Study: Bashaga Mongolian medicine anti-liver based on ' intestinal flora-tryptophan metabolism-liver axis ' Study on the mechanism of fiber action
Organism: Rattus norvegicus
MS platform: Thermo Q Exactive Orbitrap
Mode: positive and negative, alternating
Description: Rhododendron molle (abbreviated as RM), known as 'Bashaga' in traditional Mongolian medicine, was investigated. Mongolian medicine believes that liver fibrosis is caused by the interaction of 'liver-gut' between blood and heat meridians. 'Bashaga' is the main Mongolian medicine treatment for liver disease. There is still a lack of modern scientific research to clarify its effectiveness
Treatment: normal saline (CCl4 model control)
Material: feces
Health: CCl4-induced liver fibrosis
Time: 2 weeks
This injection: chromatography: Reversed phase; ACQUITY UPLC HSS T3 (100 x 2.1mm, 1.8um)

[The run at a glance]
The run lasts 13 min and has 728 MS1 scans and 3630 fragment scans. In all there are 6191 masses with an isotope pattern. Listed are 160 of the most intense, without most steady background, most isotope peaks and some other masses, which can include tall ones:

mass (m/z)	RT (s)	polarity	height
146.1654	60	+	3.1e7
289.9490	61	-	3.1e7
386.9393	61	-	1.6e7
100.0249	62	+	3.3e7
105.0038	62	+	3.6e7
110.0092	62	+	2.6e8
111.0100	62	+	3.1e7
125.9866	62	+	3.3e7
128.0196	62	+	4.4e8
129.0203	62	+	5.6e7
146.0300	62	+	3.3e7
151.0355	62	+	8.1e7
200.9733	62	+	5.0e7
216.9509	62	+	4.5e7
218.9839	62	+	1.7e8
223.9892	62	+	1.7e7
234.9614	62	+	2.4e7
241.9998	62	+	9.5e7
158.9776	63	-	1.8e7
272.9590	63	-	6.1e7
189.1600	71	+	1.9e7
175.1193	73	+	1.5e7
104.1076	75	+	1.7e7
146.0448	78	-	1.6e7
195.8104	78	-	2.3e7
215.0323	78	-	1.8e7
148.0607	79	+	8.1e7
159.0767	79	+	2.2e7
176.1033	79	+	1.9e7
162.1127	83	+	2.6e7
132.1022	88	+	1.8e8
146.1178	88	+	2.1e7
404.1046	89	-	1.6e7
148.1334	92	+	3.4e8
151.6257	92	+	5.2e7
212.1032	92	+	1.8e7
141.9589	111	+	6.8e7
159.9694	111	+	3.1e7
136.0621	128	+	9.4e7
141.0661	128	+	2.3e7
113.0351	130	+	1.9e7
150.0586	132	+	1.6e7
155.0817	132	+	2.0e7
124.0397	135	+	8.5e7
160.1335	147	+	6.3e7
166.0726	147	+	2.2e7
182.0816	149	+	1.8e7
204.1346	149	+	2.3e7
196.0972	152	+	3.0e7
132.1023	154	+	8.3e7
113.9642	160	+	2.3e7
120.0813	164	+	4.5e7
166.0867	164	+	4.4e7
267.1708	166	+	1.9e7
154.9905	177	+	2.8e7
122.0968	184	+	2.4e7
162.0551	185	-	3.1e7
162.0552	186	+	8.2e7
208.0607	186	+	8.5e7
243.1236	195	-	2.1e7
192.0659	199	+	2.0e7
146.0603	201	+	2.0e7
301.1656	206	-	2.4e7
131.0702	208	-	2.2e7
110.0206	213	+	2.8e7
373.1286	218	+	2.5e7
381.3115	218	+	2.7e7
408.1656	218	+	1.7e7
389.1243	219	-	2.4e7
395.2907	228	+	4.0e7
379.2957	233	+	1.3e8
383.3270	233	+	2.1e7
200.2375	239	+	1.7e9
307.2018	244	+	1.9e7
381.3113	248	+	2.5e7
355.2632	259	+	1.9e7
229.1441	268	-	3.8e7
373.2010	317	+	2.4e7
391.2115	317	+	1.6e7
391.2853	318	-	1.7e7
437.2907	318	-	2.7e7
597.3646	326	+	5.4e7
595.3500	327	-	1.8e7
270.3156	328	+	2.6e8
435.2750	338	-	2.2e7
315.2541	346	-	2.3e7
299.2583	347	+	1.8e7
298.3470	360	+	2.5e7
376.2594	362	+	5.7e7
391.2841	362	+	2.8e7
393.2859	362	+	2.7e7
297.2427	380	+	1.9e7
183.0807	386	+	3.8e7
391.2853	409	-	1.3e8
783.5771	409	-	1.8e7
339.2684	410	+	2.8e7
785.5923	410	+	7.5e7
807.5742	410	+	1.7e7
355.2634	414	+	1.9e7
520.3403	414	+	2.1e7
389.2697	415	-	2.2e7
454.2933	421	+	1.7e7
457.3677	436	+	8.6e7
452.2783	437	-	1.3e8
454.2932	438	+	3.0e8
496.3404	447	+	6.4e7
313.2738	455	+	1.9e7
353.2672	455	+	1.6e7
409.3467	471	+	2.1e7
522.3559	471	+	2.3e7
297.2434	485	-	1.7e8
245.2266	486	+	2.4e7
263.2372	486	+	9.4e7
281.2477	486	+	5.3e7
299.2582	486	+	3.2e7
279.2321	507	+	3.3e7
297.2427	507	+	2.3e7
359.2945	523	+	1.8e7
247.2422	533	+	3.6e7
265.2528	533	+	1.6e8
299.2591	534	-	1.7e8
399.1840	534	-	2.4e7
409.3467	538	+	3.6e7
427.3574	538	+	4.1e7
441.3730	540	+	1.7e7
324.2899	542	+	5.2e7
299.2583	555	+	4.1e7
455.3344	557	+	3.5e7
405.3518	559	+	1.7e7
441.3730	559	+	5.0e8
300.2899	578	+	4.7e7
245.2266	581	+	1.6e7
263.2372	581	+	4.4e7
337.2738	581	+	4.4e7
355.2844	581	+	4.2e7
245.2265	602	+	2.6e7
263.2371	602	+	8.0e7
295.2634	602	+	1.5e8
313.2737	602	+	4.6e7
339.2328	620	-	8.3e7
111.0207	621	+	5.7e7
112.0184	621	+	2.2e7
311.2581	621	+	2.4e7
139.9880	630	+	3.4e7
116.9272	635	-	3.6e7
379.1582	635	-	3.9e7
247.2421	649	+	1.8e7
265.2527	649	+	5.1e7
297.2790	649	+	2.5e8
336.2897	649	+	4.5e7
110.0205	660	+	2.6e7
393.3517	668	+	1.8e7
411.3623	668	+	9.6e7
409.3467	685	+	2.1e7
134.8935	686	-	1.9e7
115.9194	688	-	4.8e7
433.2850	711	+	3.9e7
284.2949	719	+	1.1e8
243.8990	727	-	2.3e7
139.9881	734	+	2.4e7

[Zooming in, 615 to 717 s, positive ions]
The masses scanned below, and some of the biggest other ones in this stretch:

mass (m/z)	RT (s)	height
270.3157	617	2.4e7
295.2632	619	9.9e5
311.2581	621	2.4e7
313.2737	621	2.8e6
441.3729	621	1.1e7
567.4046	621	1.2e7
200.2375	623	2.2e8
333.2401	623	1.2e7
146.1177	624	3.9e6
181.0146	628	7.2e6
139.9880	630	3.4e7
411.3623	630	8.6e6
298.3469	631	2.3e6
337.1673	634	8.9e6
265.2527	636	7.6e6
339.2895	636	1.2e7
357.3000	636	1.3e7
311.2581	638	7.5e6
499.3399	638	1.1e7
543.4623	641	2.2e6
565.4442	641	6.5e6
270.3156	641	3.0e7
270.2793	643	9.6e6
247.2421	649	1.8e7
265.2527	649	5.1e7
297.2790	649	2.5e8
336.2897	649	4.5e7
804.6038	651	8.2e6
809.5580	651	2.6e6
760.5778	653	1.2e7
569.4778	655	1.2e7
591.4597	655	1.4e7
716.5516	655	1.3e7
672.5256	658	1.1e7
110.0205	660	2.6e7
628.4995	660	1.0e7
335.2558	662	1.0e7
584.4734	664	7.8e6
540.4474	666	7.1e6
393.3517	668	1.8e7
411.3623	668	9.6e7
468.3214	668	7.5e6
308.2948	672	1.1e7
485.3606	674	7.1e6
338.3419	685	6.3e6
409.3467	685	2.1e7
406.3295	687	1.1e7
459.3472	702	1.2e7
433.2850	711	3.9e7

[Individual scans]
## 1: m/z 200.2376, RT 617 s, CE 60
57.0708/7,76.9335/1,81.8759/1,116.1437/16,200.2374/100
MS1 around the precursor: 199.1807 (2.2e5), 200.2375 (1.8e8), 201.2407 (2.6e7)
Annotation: Composition C13H30N+; not identified further. Class: Organonitrogen compounds.
Annotated peaks: m/z 57.0708 C4H9+ (loss of C9H21N) | m/z 116.1437 C7H18N+ (loss of C6H12) | m/z 200.2374 C13H30N+ precursor

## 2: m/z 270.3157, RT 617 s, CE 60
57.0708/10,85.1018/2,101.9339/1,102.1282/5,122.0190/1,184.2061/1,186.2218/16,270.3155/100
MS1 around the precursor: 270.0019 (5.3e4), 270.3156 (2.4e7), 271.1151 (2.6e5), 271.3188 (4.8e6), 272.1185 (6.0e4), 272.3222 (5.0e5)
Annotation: Composition C18H40N+; not identified further. Class: Organonitrogen compounds.
Annotated peaks: m/z 57.0708 C4H9+ | m/z 85.1018 C6H13+ (loss of C12H27N) | m/z 102.1282 C6H16N+ (loss of C12H24) | m/z 184.2061 C12H26N+ (loss of C6H14) | m/z 186.2218 C12H28N+ (loss of C6H12) | m/z 270.3155 C18H40N+ precursor

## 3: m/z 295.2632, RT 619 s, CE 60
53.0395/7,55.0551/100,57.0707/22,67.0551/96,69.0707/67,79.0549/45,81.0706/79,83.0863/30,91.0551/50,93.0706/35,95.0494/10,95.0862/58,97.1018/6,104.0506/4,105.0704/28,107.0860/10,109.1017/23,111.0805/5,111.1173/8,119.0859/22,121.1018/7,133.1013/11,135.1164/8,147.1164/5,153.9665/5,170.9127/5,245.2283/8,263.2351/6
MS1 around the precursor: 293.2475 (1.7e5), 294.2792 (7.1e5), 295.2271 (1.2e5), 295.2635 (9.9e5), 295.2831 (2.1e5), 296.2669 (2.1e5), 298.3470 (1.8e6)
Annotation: Tentatively the lipid FA 18:1;O methyl ester (C19H36O3, [M+H-H2O]+).
Annotated peaks: m/z 53.0395 C4H5+ | m/z 55.0551 C4H7+ | m/z 57.0707 C4H9+ | m/z 67.0551 C5H7+ | m/z 69.0707 C5H9+ | m/z 79.0549 C6H7+ | m/z 81.0706 C6H9+ | m/z 83.0863 C6H11+ | m/z 91.0551 C7H7+ | m/z 93.0706 C7H9+ | m/z 95.0494 C6H7O+ | m/z 95.0862 C7H11+ | m/z 97.1018 C7H13+ (loss of C12H22O2) | m/z 105.0704 C8H9+ | m/z 107.0860 C8H11+ (loss of C11H24O2) | m/z 109.1017 C8H13+ (loss of C11H22O2) | m/z 111.0805 C7H11O+ (loss of C12H24O) | m/z 111.1173 C8H15+ (loss of C11H20O2) | m/z 119.0859 C9H11+ | m/z 121.1018 C9H13+ (loss of C10H22O2) | m/z 133.1013 C10H13+ | m/z 245.2283 C18H29+

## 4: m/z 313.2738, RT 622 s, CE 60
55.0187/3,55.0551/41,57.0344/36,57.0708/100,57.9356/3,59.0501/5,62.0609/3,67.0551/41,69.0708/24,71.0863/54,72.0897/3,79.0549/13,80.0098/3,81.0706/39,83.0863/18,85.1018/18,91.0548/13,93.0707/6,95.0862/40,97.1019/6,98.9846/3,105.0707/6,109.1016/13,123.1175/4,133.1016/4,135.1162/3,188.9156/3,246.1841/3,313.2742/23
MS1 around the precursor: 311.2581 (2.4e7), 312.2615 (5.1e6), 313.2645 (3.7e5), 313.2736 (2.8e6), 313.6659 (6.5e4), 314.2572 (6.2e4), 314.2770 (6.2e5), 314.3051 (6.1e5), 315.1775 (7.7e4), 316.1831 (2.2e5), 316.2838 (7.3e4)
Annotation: Probably MG 16:0, C19H38O4, as [M+H-H2O]+.
Annotated peaks: m/z 55.0551 C4H7+ | m/z 57.0344 C3H5O+ | m/z 57.0708 C4H9+ | m/z 59.0501 C3H7O+ | m/z 67.0551 C5H7+ | m/z 69.0708 C5H9+ | m/z 71.0863 C5H11+ | m/z 79.0549 C6H7+ | m/z 81.0706 C6H9+ | m/z 83.0863 C6H11+ | m/z 85.1018 C6H13+ | m/z 91.0548 C7H7+ | m/z 93.0707 C7H9+ | m/z 95.0862 C7H11+ | m/z 97.1019 C7H13+ | m/z 105.0707 C8H9+ | m/z 109.1016 C8H13+ | m/z 133.1016 C10H13+ | m/z 313.2742 C19H37O3+ precursor

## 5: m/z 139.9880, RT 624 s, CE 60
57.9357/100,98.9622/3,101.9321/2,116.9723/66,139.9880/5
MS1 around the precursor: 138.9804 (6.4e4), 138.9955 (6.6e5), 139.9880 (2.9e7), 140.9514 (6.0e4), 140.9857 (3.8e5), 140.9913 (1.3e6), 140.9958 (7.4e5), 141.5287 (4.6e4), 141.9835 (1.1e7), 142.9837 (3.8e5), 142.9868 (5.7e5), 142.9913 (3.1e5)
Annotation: Likely inorganic or metal-containing ion.

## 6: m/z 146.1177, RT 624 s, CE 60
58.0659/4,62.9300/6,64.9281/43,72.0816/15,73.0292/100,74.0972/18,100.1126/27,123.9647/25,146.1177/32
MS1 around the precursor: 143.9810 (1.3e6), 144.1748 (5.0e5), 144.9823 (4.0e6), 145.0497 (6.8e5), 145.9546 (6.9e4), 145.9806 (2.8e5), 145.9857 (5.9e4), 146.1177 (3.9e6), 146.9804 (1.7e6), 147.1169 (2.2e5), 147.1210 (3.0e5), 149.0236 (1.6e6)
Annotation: Composition C7H16NO2+; not identified further.
Annotated peaks: m/z 72.0816 C4H10N+ (loss of C3H6O2) | m/z 73.0292 C3H5O2+ (loss of C4H11N) | m/z 74.0972 C4H12N+ (loss of C3H4O2) | m/z 100.1126 C6H14N+ (loss of CH2O2) | m/z 146.1177 C7H16NO2+ precursor

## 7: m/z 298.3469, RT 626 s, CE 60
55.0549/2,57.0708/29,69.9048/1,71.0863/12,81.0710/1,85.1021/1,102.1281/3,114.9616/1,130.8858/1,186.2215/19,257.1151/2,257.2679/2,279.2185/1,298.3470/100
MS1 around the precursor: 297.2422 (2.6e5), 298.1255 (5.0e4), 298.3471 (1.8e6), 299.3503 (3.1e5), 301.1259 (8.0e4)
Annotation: Composition C20H44N+; not identified further.
Annotated peaks: m/z 55.0549 C4H7+ | m/z 57.0708 C4H9+ | m/z 71.0863 C5H11+ | m/z 85.1021 C6H13+ | m/z 102.1281 C6H16N+ (loss of C14H28) | m/z 298.3470 C20H44N+ precursor

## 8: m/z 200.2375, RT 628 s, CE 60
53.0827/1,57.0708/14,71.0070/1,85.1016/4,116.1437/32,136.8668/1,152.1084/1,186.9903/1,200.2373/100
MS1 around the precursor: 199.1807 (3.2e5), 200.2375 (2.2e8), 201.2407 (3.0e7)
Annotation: Composition C13H30N+; not identified further.
Annotated peaks: m/z 57.0708 C4H9+ (loss of C9H21N) | m/z 85.1016 C6H13+ (loss of C7H17N) | m/z 116.1437 C7H18N+ (loss of C6H12) | m/z 200.2373 C13H30N+ precursor

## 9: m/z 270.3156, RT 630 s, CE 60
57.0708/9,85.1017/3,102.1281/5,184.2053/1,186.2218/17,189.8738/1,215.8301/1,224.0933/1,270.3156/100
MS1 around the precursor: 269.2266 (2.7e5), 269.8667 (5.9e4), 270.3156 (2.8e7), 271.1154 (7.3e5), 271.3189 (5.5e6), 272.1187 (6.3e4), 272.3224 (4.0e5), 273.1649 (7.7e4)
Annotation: Composition C18H40N+; not identified further. Class: Organonitrogen compounds.
Annotated peaks: m/z 57.0708 C4H9+ | m/z 85.1017 C6H13+ (loss of C12H27N) | m/z 102.1281 C6H16N+ (loss of C12H24) | m/z 186.2218 C12H28N+ (loss of C6H12) | m/z 270.3156 C18H40N+ precursor

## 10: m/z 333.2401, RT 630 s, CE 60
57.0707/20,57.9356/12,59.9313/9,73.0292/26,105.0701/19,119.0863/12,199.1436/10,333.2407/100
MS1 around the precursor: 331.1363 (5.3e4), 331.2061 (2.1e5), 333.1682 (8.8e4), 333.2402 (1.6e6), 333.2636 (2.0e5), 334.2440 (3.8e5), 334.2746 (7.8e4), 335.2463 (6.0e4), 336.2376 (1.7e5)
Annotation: Composition C19H34NaO3+; not identified further. This ion alone may not settle the call.
Annotated peaks: m/z 57.0707 C4H9+ | m/z 73.0292 C3H5O2+ | m/z 105.0701 C8H9+ | m/z 119.0863 C9H11+ | m/z 333.2407 C19H34NaO3+ precursor

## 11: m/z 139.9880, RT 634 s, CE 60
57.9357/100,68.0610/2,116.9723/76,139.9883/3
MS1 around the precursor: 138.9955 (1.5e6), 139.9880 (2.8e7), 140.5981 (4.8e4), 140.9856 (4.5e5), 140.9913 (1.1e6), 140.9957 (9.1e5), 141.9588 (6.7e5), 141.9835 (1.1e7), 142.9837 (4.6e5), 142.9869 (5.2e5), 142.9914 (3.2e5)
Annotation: Likely inorganic or metal-containing ion. This scan alone may not settle the call.

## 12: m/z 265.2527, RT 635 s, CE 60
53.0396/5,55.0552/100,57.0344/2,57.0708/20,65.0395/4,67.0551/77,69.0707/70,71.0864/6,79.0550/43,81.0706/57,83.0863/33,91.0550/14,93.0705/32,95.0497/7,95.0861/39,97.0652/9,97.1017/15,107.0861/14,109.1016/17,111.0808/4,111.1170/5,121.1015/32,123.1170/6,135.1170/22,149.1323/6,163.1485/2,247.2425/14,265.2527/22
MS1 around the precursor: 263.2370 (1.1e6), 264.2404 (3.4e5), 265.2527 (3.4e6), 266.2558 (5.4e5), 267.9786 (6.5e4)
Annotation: Composition C18H33O+; not identified further.
Annotated peaks: m/z 53.0396 C4H5+ | m/z 55.0552 C4H7+ | m/z 57.0708 C4H9+ | m/z 65.0395 C5H5+ | m/z 67.0551 C5H7+ (loss of C13H26O) | m/z 69.0707 C5H9+ (loss of C13H24O) | m/z 71.0864 C5H11+ (loss of C13H22O) | m/z 79.0550 C6H7+ (loss of C12H26O) | m/z 81.0706 C6H9+ (loss of C12H24O) | m/z 83.0863 C6H11+ (loss of C12H22O) | m/z 91.0550 C7H7+ | m/z 93.0705 C7H9+ (loss of C11H24O) | m/z 95.0497 C6H7O+ (loss of C12H26) | m/z 95.0861 C7H11+ (loss of C11H22O) | m/z 97.0652 C6H9O+ (loss of C12H24) | m/z 97.1017 C7H13+ (loss of C11H20O) | m/z 107.0861 C8H11+ (loss of C10H22O) | m/z 109.1016 C8H13+ (loss of C10H20O) | m/z 111.1170 C8H15+ (loss of C10H18O) | m/z 121.1015 C9H13+ (loss of C9H20O) | m/z 123.1170 C9H15+ (loss of C9H18O) | m/z 135.1170 C10H15+ (loss of C8H18O) | m/z 149.1323 C11H17+ (loss of C7H16O) | m/z 247.2425 C18H31+ (loss of H2O) | m/z 265.2527 C18H33O+ precursor

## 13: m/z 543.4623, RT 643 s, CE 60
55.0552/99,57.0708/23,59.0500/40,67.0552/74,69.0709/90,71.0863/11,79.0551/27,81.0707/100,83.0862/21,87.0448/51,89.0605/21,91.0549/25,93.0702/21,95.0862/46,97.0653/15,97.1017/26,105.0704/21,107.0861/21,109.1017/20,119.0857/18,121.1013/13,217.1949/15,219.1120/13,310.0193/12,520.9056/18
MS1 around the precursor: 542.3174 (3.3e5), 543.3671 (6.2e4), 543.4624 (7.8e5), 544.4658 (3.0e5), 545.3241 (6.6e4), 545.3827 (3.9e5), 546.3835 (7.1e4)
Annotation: Small ions: 109.1017 C8H13+, 107.0861 C8H11+, 105.0704 C8H9+, 97.1017 C7H13+, 97.0653 C6H9O+, 95.0862 C7H11+, 93.0702 C7H9+, 91.0549 C7H7+, 89.0605 C4H9O2+, 87.0448 C4H7O2+, 83.0862 C6H11+, 81.0707 C6H9+, 79.0551 C6H7+, 71.0863 C5H11+. Possible markers: 91.0549 (benzyl or tropylium), 89.0605 (polyethylene glycol unit). No formula scored well. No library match.

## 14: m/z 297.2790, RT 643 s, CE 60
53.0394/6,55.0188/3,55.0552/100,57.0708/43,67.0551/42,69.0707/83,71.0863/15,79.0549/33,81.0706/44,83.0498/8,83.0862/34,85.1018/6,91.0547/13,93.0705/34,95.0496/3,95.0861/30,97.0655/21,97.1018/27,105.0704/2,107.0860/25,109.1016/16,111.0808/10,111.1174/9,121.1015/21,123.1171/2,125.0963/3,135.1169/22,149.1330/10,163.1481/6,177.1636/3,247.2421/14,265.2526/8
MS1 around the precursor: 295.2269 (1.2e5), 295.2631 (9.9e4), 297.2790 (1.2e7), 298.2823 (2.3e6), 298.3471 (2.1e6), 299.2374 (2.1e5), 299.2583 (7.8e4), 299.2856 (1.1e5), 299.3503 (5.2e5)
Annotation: Tentatively the lipid FA 18:1 methyl ester (C19H36O2, [M+H]+).
Annotated peaks: m/z 53.0394 C4H5+ | m/z 55.0552 C4H7+ | m/z 57.0708 C4H9+ | m/z 67.0551 C5H7+ | m/z 69.0707 C5H9+ | m/z 71.0863 C5H11+ | m/z 79.0549 C6H7+ | m/z 81.0706 C6H9+ | m/z 83.0498 C5H7O+ | m/z 83.0862 C6H11+ | m/z 85.1018 C6H13+ | m/z 91.0547 C7H7+ | m/z 93.0705 C7H9+ | m/z 95.0861 C7H11+ | m/z 97.0655 C6H9O+ | m/z 97.1018 C7H13+ | m/z 107.0860 C8H11+ | m/z 109.1016 C8H13+ (loss of C11H24O2) | m/z 111.0808 C7H11O+ (loss of C12H26O) | m/z 111.1174 C8H15+ (loss of C11H22O2) | m/z 121.1015 C9H13+ | m/z 135.1169 C10H15+ | m/z 149.1330 C11H17+ | m/z 163.1481 C12H19+

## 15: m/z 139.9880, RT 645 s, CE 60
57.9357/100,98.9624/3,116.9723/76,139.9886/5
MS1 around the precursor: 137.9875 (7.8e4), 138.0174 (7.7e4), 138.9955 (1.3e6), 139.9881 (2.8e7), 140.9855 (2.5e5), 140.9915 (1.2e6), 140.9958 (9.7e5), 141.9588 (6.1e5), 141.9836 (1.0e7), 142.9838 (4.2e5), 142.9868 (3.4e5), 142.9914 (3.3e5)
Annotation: Likely inorganic or metal-containing ion.

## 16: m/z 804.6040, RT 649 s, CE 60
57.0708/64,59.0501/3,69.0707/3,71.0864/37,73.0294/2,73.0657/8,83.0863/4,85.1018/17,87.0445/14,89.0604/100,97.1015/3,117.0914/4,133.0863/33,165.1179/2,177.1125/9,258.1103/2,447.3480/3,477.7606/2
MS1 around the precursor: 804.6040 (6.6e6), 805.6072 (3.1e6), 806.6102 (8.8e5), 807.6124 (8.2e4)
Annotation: [M+NH4]+ of C40H82O14; a weak lead is CCCCCCCCCCCCCCOCCOCCOCCOCCOCCOCCOCCOCCOCCOCCOCCOCCOCCO or something close to it. Class: Organooxygen compounds.
Annotated peaks: m/z 57.0708 C4H9+ | m/z 71.0864 C5H11+ | m/z 73.0657 C4H9O+ | m/z 85.1018 C6H13+ | m/z 87.0445 C4H7O2+ | m/z 89.0604 C4H9O2+ | m/z 117.0914 C6H13O2+ | m/z 133.0863 C6H13O3+ | m/z 177.1125 C8H17O4+

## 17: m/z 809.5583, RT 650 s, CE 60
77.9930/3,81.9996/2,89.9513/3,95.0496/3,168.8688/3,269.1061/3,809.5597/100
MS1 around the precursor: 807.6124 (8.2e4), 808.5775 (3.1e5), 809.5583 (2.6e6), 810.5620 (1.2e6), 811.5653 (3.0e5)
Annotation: Comes out with scan 16, and together they fit one molecule, C40H82O14, as [M+NH4]+ there and [M+Na]+ here. That would make the ion C40H82NaO14+.

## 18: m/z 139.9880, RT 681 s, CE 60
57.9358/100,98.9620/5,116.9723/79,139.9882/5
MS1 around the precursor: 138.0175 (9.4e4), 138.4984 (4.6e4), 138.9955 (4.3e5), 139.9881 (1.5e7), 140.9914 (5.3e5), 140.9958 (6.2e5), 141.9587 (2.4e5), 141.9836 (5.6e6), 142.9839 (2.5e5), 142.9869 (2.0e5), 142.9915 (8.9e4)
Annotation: Likely inorganic or metal-containing ion.

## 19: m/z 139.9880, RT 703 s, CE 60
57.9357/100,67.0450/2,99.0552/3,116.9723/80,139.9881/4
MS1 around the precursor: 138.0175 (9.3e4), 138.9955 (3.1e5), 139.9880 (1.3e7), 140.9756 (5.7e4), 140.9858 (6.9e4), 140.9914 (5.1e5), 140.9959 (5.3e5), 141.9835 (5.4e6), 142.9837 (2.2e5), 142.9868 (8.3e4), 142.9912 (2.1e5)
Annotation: Likely inorganic or metal-containing ion.

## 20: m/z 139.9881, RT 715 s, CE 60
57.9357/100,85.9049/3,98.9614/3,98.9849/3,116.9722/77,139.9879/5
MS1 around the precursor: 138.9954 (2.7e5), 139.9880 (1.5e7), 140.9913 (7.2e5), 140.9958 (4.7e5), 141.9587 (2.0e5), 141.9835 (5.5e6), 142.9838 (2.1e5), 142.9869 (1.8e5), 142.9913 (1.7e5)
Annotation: Likely inorganic or metal-containing ion.

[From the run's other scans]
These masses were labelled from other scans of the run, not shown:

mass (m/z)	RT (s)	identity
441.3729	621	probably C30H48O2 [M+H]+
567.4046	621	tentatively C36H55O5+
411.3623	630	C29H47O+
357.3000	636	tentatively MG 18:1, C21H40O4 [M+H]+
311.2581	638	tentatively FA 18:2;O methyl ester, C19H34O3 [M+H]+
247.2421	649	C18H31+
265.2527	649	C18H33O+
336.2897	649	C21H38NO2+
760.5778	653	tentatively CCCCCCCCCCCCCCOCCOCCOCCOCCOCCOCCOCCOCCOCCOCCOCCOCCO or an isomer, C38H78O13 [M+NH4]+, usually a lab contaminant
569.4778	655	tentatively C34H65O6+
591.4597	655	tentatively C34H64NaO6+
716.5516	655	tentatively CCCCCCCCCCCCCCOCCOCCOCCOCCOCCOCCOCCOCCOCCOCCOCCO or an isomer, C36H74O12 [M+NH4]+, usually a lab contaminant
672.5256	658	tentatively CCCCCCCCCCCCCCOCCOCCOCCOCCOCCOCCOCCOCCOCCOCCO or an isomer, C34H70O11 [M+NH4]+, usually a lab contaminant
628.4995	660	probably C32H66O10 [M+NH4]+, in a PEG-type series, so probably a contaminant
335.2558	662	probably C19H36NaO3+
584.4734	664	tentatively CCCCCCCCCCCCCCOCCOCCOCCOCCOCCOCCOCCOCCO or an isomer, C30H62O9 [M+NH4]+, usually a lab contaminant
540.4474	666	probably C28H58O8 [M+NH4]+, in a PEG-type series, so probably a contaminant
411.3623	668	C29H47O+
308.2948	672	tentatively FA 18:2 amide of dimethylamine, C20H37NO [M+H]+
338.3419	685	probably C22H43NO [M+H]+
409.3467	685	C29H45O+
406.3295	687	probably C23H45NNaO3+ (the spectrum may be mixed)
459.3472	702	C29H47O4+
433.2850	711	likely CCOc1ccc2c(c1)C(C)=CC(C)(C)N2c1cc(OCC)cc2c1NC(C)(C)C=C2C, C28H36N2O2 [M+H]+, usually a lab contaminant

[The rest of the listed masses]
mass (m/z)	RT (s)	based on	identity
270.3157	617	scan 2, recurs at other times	C18H40N+ (perhaps background, or a peak's tail)
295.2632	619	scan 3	tentatively FA 18:1;O methyl ester, C19H36O3 [M+H-H2O]+
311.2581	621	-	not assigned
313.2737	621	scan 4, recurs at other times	likely MG 16:0, C19H38O4 [M+H-H2O]+ (perhaps background, or a peak's tail)
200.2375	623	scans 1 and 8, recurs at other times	C13H30N+ (perhaps background, or a peak's tail)
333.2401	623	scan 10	probably C19H34NaO3+
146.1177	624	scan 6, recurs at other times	C7H16NO2+ (perhaps background, or a peak's tail)
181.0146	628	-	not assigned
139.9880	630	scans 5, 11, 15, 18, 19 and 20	probably an inorganic or metal-containing ion
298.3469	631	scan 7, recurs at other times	C20H44N+ (perhaps background, or a peak's tail)
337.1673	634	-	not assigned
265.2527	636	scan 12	C18H33O+
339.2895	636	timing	probably [M+H-H2O]+ of the molecule that gives 357.3000 (tentatively MG 18:1)
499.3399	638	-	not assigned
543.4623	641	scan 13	not assigned
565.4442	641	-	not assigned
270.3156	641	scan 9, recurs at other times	C18H40N+ (perhaps background, or a peak's tail)
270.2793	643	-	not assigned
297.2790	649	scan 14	tentatively FA 18:1 methyl ester, C19H36O2 [M+H]+
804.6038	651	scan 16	tentatively CCCCCCCCCCCCCCOCCOCCOCCOCCOCCOCCOCCOCCOCCOCCOCCOCCOCCO or an isomer, C40H82O14 [M+NH4]+, usually a lab contaminant
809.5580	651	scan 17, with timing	probably [M+Na]+ of the molecule that gives 804.6038 (C40H82O14), usually a lab contaminant
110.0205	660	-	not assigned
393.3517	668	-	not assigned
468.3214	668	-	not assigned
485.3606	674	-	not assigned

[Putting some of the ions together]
- At 636 s, 2 masses probably come from one molecule, tentatively MG 18:1 (C21H40O4): 357.3000 [M+H]+ and 339.2895 [M+H-H2O]+.
- At 651 s, 2 masses probably come from one molecule, tentatively CCCCCCCCCCCCCCOCCOCCOCCOCCOCCOCCOCCOCCOCCOCCOCCOCCOCCO or an isomer (C40H82O14), usually a lab contaminant: 804.6038 [M+NH4]+ and 809.5580 [M+Na]+.